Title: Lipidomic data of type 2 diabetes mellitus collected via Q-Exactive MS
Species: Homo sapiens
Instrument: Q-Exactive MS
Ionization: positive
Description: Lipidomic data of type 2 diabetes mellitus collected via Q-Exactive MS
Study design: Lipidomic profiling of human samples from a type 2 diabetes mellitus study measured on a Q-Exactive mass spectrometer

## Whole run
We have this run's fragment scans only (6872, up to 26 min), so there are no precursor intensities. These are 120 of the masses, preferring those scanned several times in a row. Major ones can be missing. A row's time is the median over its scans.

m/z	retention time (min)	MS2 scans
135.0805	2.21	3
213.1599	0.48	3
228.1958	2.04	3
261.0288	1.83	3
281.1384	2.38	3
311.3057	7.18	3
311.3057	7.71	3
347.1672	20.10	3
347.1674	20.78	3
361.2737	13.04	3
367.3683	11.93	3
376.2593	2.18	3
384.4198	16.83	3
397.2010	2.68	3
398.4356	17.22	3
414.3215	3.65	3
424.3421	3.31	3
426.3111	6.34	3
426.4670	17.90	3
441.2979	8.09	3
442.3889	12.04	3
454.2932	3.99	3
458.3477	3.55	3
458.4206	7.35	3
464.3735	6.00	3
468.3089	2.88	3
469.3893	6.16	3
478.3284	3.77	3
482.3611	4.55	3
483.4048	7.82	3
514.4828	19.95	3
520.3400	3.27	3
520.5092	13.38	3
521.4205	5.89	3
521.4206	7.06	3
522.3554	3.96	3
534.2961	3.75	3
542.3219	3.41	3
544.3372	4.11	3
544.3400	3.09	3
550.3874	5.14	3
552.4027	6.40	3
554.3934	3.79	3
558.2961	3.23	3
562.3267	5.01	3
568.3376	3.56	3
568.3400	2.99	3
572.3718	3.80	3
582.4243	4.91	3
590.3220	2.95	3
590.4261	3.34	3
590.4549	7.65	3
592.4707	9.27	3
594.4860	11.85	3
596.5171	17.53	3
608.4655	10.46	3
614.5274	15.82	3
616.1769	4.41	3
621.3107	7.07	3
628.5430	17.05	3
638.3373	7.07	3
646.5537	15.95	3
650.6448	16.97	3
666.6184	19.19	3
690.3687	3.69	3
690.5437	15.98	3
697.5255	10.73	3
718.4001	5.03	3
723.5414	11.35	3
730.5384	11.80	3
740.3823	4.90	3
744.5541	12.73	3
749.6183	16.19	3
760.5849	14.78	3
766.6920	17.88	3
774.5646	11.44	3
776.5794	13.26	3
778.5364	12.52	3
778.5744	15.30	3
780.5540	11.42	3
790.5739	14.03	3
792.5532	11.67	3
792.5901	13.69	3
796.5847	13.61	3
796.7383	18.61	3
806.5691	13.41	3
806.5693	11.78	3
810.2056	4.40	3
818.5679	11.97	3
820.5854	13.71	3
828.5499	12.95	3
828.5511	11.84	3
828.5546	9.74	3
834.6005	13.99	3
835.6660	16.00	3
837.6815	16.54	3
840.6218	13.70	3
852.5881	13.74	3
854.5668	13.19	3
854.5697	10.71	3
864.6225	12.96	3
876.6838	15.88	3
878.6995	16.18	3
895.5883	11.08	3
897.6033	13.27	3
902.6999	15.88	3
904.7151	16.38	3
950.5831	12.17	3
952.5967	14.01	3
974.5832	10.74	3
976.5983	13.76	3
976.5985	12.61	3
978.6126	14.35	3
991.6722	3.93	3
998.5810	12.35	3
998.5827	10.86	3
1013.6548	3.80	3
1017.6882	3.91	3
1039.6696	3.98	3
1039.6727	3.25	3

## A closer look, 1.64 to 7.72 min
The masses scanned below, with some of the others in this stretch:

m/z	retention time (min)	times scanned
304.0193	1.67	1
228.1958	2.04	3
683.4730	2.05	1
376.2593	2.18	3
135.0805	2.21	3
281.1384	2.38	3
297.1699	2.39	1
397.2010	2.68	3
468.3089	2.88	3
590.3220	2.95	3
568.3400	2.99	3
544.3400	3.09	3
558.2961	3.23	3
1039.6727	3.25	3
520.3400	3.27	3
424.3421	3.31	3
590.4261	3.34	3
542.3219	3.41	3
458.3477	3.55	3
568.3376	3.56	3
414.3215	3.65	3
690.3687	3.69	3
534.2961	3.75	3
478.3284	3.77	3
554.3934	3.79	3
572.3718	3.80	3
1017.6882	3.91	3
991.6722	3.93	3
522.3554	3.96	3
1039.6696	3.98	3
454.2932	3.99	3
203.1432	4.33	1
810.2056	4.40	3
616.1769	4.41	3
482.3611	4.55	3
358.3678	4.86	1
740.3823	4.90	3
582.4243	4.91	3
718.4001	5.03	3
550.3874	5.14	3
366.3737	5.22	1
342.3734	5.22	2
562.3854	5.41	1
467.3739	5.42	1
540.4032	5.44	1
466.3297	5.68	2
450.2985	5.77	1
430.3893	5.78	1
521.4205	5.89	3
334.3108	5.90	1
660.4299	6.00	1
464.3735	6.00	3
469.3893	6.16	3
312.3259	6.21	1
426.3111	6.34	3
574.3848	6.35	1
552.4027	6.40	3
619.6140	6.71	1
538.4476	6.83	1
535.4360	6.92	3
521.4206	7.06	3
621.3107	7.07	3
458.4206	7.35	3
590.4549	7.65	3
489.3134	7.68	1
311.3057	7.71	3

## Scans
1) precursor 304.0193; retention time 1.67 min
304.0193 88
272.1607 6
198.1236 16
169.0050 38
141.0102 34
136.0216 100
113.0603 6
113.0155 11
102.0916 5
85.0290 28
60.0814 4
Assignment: Fragments with one fitting formula: 85.0290 C4H5O2+. Often a marker: 85.0290 (the acylcarnitine marker); isomers are possible.

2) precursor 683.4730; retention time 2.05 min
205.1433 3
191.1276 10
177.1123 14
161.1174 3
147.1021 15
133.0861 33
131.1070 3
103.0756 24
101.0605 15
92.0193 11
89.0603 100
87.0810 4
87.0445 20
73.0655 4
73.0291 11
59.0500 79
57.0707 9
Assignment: Fragments with one fitting formula: 147.1021 C7H15O3+, 133.0861 C6H13O3+, 103.0756 C5H11O2+, 101.0605 C5H9O2+, 89.0603 C4H9O2+, 87.0445 C4H7O2+, 73.0291 C3H5O2+. Often a marker: 133.0861 (polyethylene glycol unit), 89.0603 (polyethylene glycol unit); isomers are possible.

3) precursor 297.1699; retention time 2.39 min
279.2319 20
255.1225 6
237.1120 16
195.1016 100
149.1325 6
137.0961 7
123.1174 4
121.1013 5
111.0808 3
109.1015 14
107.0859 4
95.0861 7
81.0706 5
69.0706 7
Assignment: Best ion formula, uncertain: C16H25O5+.
Fragment ions: 69.0706: C5H9+; 81.0706: C6H9+; 95.0861: C7H11+; 109.1015: C8H13+; 121.1013: C9H13+; 123.1174: C9H15+; 137.0961: C9H13O+; 149.1325: C11H17+; 195.1016: C11H15O3+

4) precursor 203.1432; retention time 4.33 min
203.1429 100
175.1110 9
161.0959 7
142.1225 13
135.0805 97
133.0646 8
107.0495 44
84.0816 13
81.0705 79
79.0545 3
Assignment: Mass differences fit C5H8 to 135.0805. Fragments with one fitting formula: 135.0805 C9H11O+, 107.0495 C7H7O+, 81.0705 C6H9+.

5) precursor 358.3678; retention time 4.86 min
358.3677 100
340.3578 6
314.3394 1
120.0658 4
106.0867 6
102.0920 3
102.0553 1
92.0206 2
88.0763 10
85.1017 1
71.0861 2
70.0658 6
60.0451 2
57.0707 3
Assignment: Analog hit: Lauryldiethanolamine | CCCCCCCCCCCCN(CCO)CCO | [M+H]+ | delta +84.0939 | +C6H12. Formula C22H47NO2, [M+H]+. Likely change: C6H12 more (longer chain). The scaffold is a hypothesis.
Fragment ions: 57.0707: C4H9+; 60.0451: C2H6NO+; 70.0658: C4H8N+; 71.0861: C5H11+; 85.1017: C6H13+; 88.0763: C4H10NO+; 102.0920: C5H12NO+; 106.0867: C4H12NO2+; 340.3578: C22H46NO+ (H2O lost); 358.3677: C22H48NO2+ precursor

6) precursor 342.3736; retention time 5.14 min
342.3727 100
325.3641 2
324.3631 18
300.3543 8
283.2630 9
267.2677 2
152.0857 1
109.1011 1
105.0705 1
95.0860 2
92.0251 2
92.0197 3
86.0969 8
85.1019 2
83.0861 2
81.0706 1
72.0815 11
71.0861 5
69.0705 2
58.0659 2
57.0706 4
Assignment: Ion C22H48NO+, likely [M+H]+ of C22H47NO; structure open. Class: Organonitrogen compounds.
Ranked candidates for C22H47NO [M+H]+: 1-(nonadecylamino)propan-2-ol, CCCCCCCCCCCCCCCCCCCNCC(C)O (6%); 3-(octadecylamino)butan-2-ol, CCCCCCCCCCCCCCCCCCNC(C)C(C)O (4%); other (90%)
Fragment ions: 57.0706: C4H9+; 58.0659: C3H8N+; 69.0705: C5H9+; 71.0861: C5H11+; 72.0815: C4H10N+; 81.0706: C6H9+; 83.0861: C6H11+; 85.1019: C6H13+; 86.0969: C5H12N+; 95.0860: C7H11+; 109.1011: C8H13+; 324.3631: C22H46N+ (H2O lost); 342.3727: C22H48NO+ precursor

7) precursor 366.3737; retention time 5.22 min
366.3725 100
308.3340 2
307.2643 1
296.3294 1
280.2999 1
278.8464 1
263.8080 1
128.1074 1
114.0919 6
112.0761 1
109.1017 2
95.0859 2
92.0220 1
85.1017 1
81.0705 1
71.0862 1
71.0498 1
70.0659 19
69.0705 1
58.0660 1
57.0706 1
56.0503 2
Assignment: Composition C24H48NO+; not identified further.
Fragment ions: 56.0503: C3H6N+; 57.0706: C4H9+; 58.0660: C3H8N+; 69.0705: C5H9+; 70.0659: C4H8N+; 71.0498: C4H7O+; 71.0862: C5H11+; 81.0705: C6H9+; 85.1017: C6H13+; 95.0859: C7H11+; 109.1017: C8H13+; 112.0761: C6H10NO+; 114.0919: C6H12NO+; 128.1074: C7H14NO+; 280.2999: C19H38N+ (C5H10O lost); 366.3725: C24H48NO+ precursor

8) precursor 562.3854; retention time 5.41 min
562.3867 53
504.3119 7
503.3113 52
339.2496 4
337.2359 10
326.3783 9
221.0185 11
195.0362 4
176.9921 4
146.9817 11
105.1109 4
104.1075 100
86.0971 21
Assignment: Ion C27H58NNaO7P+, likely [M+Na]+ of C27H58NO7P; structure open. Class: Glycerophospholipids.
Fragment ions: 86.0971: C5H12N+; 104.1075: C5H14NO+; 146.9817: C2H5NaO4P+; 176.9921: C3H7NaO5P+; 221.0185: C5H11NaO6P+; 326.3783: C22H48N+; 503.3113: C24H49NaO7P+ (C3H9N lost); 562.3867: C27H58NNaO7P+ precursor

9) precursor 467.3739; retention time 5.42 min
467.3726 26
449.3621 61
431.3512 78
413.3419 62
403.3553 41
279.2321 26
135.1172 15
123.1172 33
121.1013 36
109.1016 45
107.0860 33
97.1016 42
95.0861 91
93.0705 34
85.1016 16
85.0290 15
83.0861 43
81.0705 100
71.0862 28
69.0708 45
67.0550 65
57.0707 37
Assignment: Composition C28H51O5+; not identified further.
Fragment ions: 57.0707: C4H9+; 67.0550: C5H7+; 69.0708: C5H9+; 71.0862: C5H11+; 81.0705: C6H9+; 83.0861: C6H11+; 85.0290: C4H5O2+; 85.1016: C6H13+; 93.0705: C7H9+; 95.0861: C7H11+; 97.1016: C7H13+; 107.0860: C8H11+; 109.1016: C8H13+; 121.1013: C9H13+; 123.1172: C9H15+; 135.1172: C10H15+; 279.2321: C18H31O2+; 413.3419: C28H45O2+ (3 H2O lost); 467.3726: C28H51O5+ precursor

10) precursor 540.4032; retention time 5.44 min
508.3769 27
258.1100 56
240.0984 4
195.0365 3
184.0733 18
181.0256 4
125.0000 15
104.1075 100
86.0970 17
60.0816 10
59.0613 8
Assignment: Appears at about the same time as scan 8, and together they fit one molecule, C27H58NO7P, as [M+Na]+ there and [M+H]+ here. So this ion is probably C27H59NO7P+.
Fragment ions: 60.0816: C3H10N+; 86.0970: C5H12N+; 104.1075: C5H14NO+; 125.0000: C2H6O4P+; 184.0733: C5H15NO4P+; 508.3769: C26H55NO6P+ (CH4O lost)

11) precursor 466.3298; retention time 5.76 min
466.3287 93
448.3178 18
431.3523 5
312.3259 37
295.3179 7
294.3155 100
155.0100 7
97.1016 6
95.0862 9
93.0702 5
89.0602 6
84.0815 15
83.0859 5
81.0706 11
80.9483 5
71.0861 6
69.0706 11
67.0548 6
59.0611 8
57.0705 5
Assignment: Ion C23H49NO6P+, likely [M+H]+ of C23H48NO6P; structure open. Class: Glycerophospholipids.
Fragment ions: 57.0705: C4H9+; 67.0548: C5H7+; 69.0706: C5H9+; 71.0861: C5H11+; 81.0706: C6H9+; 83.0859: C6H11+; 84.0815: C5H10N+; 93.0702: C7H9+; 95.0862: C7H11+; 97.1016: C7H13+; 155.0100: C3H8O5P+; 294.3155: C20H40N+; 466.3287: C23H49NO6P+ precursor

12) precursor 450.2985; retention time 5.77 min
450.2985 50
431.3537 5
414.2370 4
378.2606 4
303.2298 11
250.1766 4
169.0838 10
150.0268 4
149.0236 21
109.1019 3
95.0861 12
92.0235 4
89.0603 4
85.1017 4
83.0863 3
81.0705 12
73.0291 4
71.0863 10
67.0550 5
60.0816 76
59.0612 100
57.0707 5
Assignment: Composition C27H41NNaO3+; not identified further. This ion alone may not settle the call.
Fragment ions: 57.0707: C4H9+; 60.0816: C3H10N+; 67.0550: C5H7+; 71.0863: C5H11+; 81.0705: C6H9+; 95.0861: C7H11+; 149.0236: C8H5O3+; 169.0838: C7H14NaO3+; 303.2298: C18H32NaO2+; 450.2985: C27H41NNaO3+ precursor

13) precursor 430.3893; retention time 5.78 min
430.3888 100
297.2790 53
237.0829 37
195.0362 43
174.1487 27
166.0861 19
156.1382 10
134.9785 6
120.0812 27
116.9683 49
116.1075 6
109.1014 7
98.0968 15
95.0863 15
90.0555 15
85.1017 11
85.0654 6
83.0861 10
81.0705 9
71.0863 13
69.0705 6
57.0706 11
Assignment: Ion C25H52NO4+, likely [M+H]+ of C25H51NO4; structure open. A better scan would help confirm this.
Ranked candidates for C25H51NO4 [M+H]+: CCCCCCCCCCCCCCCC(=O)OC(C)CN(CC(C)O)CC(C)O (in silico) (12%); other (88%)
Fragment ions: 57.0706: C4H9+; 69.0705: C5H9+; 71.0863: C5H11+; 81.0705: C6H9+; 83.0861: C6H11+; 85.0654: C5H9O+; 85.1017: C6H13+; 90.0555: C3H8NO2+; 95.0863: C7H11+; 98.0968: C6H12N+; 109.1014: C8H13+; 116.1075: C6H14NO+; 120.0812: C8H10N+; 156.1382: C9H18NO+; 174.1487: C9H20NO2+; 297.2790: C19H37O2+; 430.3888: C25H52NO4+ precursor

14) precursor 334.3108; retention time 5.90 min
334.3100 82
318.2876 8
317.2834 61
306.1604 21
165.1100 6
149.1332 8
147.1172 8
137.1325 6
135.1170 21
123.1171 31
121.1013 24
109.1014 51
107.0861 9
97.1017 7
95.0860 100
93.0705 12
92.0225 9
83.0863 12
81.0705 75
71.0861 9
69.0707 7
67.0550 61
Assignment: Composition C22H40NO+; not identified further.
Fragment ions: 67.0550: C5H7+; 69.0707: C5H9+; 71.0861: C5H11+; 81.0705: C6H9+; 83.0863: C6H11+; 93.0705: C7H9+; 95.0860: C7H11+; 97.1017: C7H13+; 107.0861: C8H11+; 109.1014: C8H13+; 121.1013: C9H13+; 123.1171: C9H15+; 135.1170: C10H15+; 137.1325: C10H17+; 147.1172: C11H15+; 149.1332: C11H17+; 334.3100: C22H40NO+ precursor

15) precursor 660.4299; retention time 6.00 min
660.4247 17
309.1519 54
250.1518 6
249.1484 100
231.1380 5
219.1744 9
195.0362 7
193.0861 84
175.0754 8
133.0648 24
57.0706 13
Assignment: Composition C38H62NO6S+; not identified further.
Fragment ions: 57.0706: C4H9+; 133.0648: C9H9O+; 175.0754: C11H11O2+; 193.0861: C11H13O3+; 219.1744: C15H23O+; 231.1380: C15H19O2+; 660.4247: C38H62NO6S+ precursor

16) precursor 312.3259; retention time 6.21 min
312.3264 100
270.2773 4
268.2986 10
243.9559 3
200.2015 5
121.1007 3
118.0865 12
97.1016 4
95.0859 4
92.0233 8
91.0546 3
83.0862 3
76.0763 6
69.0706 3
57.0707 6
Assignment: Best ion formula, uncertain: C20H42NO+.

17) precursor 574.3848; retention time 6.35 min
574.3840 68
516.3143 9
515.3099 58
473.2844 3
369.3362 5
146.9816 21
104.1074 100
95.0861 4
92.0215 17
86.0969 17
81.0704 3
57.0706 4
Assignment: Ion C28H58NNaO7P+, likely [M+Na]+ of C28H58NO7P; structure open.
Fragment ions: 57.0706: C4H9+; 86.0969: C5H12N+; 95.0861: C7H11+; 104.1074: C5H14NO+; 146.9816: C2H5NaO4P+; 574.3840: C28H58NNaO7P+ precursor

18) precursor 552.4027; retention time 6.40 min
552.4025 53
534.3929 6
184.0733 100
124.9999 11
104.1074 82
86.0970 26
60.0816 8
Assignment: Appears at about the same time as scan 17, and the two masses fit one molecule, C28H58NO7P, as [M+Na]+ there and [M+H]+ here. LPC 20:0, C28H58NO7P, [M+H]+; lysophosphatidylcholine by its class-specific fragments. Branching and the place of the chain on the backbone are not determined.
Fragment ions: 60.0816: C3H10N+; 86.0970: C5H12N+; 104.1074: C5H14NO+; 124.9999: C2H6O4P+; 184.0733: C5H15NO4P+; 534.3929: C28H57NO6P+ (H2O lost); 552.4025: C28H59NO7P+ precursor

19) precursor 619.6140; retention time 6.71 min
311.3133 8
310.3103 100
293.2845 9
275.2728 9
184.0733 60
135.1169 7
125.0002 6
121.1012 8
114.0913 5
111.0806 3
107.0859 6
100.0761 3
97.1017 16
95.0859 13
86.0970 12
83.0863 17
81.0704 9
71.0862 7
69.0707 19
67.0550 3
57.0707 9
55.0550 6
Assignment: The ion at 310.3103 would be the monomer if this is a proton-bound dimer. Fragments with one fitting formula: 135.1169 C10H15+, 121.1012 C9H13+, 114.0913 C6H12NO+, 107.0859 C8H11+, 97.1017 C7H13+, 95.0859 C7H11+, 86.0970 C5H12N+, 83.0863 C6H11+, 81.0704 C6H9+, 71.0862 C5H11+, 69.0707 C5H9+.

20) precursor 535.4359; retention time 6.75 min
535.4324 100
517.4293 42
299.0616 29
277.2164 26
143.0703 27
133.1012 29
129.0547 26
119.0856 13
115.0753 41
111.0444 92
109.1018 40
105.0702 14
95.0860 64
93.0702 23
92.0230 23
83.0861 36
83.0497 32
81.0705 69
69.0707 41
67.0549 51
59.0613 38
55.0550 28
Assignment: Fragments with one fitting formula: 143.0703 C7H11O3+, 133.1012 C10H13+, 129.0547 C6H9O3+, 119.0856 C9H11+, 115.0753 C6H11O2+, 111.0444 C6H7O2+, 109.1018 C8H13+, 105.0702 C8H9+, 95.0860 C7H11+, 93.0702 C7H9+, 83.0861 C6H11+, 83.0497 C5H7O+, 81.0705 C6H9+, 69.0707 C5H9+, 67.0549 C5H7+.

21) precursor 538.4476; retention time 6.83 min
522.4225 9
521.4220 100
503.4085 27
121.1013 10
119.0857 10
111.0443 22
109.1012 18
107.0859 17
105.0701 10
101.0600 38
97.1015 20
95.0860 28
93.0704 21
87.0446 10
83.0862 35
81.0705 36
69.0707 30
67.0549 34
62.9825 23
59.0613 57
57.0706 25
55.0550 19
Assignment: Best ion formula, uncertain: C32H60NO5+. A better scan would help confirm this.
Fragment ions: 55.0550: C4H7+; 57.0706: C4H9+; 67.0549: C5H7+; 69.0707: C5H9+; 81.0705: C6H9+; 83.0862: C6H11+; 87.0446: C4H7O2+; 93.0704: C7H9+; 95.0860: C7H11+; 97.1015: C7H13+; 101.0600: C5H9O2+; 105.0701: C8H9+; 107.0859: C8H11+; 109.1012: C8H13+; 111.0443: C6H7O2+; 119.0857: C9H11+; 121.1013: C9H13+; 521.4220: C32H57O5+ (NH3 lost)

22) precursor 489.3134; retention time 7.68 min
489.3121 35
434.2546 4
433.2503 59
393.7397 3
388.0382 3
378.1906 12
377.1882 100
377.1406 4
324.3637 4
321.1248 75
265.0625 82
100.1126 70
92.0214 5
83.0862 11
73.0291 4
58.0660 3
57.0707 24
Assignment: Ion C29H46O4P+, likely [M+H]+ of C29H45O4P; structure open. Class: Organic phosphoric acids and derivatives.
Fragment ions: 57.0707: C4H9+; 83.0862: C6H11+; 265.0625: C13H14O4P+; 377.1882: C21H30O4P+; 433.2503: C25H38O4P+ (C4H8 lost); 489.3121: C29H46O4P+ precursor

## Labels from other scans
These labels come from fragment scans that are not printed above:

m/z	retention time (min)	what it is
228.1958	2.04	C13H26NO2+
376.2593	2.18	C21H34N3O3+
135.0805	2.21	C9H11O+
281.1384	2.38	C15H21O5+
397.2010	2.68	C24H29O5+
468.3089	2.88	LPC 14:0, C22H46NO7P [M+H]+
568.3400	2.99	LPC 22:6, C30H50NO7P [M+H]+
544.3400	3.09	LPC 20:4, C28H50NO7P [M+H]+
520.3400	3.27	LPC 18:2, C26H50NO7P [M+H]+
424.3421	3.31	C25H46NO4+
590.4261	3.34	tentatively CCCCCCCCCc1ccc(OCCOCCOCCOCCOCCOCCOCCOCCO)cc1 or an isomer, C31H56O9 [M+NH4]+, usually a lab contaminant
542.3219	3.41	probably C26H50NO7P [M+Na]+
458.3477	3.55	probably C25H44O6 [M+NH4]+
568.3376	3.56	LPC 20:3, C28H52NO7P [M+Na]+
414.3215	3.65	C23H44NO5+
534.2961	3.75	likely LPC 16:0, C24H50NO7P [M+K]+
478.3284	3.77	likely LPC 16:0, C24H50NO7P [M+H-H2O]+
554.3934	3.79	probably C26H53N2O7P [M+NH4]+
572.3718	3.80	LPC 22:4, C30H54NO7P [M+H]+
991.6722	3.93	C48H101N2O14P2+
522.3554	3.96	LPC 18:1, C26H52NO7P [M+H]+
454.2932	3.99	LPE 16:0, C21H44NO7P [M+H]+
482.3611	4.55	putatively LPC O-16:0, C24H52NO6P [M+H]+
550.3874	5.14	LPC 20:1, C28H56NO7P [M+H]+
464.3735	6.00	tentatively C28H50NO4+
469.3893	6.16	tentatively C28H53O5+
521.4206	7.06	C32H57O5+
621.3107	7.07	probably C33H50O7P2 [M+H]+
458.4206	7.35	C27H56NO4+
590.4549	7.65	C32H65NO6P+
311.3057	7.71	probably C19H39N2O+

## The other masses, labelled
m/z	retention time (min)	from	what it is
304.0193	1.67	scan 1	unassigned
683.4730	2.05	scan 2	unassigned
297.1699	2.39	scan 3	tentatively C16H25O5+
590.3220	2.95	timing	probably [M+Na]+ of the molecule that gives 568.3400 (LPC 22:6)
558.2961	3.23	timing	probably [M+K]+ of the molecule that gives 520.3400 (LPC 18:2)
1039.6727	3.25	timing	probably [2M+H]+ of the molecule that gives 520.3400 (LPC 18:2)
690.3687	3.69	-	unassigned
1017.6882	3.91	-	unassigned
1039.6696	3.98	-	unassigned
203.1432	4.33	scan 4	unassigned
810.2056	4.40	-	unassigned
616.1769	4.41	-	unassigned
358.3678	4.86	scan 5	probably C22H47NO2 [M+H]+
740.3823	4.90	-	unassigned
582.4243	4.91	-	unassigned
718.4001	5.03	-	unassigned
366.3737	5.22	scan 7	C24H48NO+
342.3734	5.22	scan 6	probably C22H47NO [M+H]+
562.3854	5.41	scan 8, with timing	probably [M+Na]+ of the molecule that gives 540.4032 (C27H58NO7P)
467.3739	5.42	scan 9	C28H51O5+
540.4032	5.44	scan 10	probably C27H58NO7P [M+H]+
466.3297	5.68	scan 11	probably C23H48NO6P [M+H]+
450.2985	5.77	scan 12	probably C27H41NNaO3+
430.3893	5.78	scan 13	probably C25H51NO4 [M+H]+
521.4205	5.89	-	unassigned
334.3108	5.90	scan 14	C22H40NO+
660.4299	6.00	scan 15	C38H62NO6S+
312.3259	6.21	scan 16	tentatively C20H42NO+
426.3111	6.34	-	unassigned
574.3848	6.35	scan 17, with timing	probably [M+Na]+ of the molecule that gives 552.4027 (LPC 20:0)
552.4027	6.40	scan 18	LPC 20:0, C28H58NO7P [M+H]+
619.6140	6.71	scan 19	unassigned
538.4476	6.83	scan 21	tentatively C32H60NO5+
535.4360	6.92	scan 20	unassigned
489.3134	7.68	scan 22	probably C29H45O4P [M+H]+

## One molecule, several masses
- At 2.99 min, 2 masses probably come from one molecule, LPC 22:6 (C30H50NO7P): 568.3400 [M+H]+ and 590.3220 [M+Na]+.
- At 3.27 min, 3 masses probably come from one molecule, LPC 18:2 (C26H50NO7P): 520.3400 [M+H]+, 558.2961 [M+K]+ and 1039.6727 [2M+H]+.
- At 5.44 min, 2 masses probably come from one molecule, C27H58NO7P: 540.4032 [M+H]+ and 562.3854 [M+Na]+.
- At 6.40 min, 2 masses probably come from one molecule, LPC 20:0 (C28H58NO7P): 552.4027 [M+H]+ and 574.3848 [M+Na]+.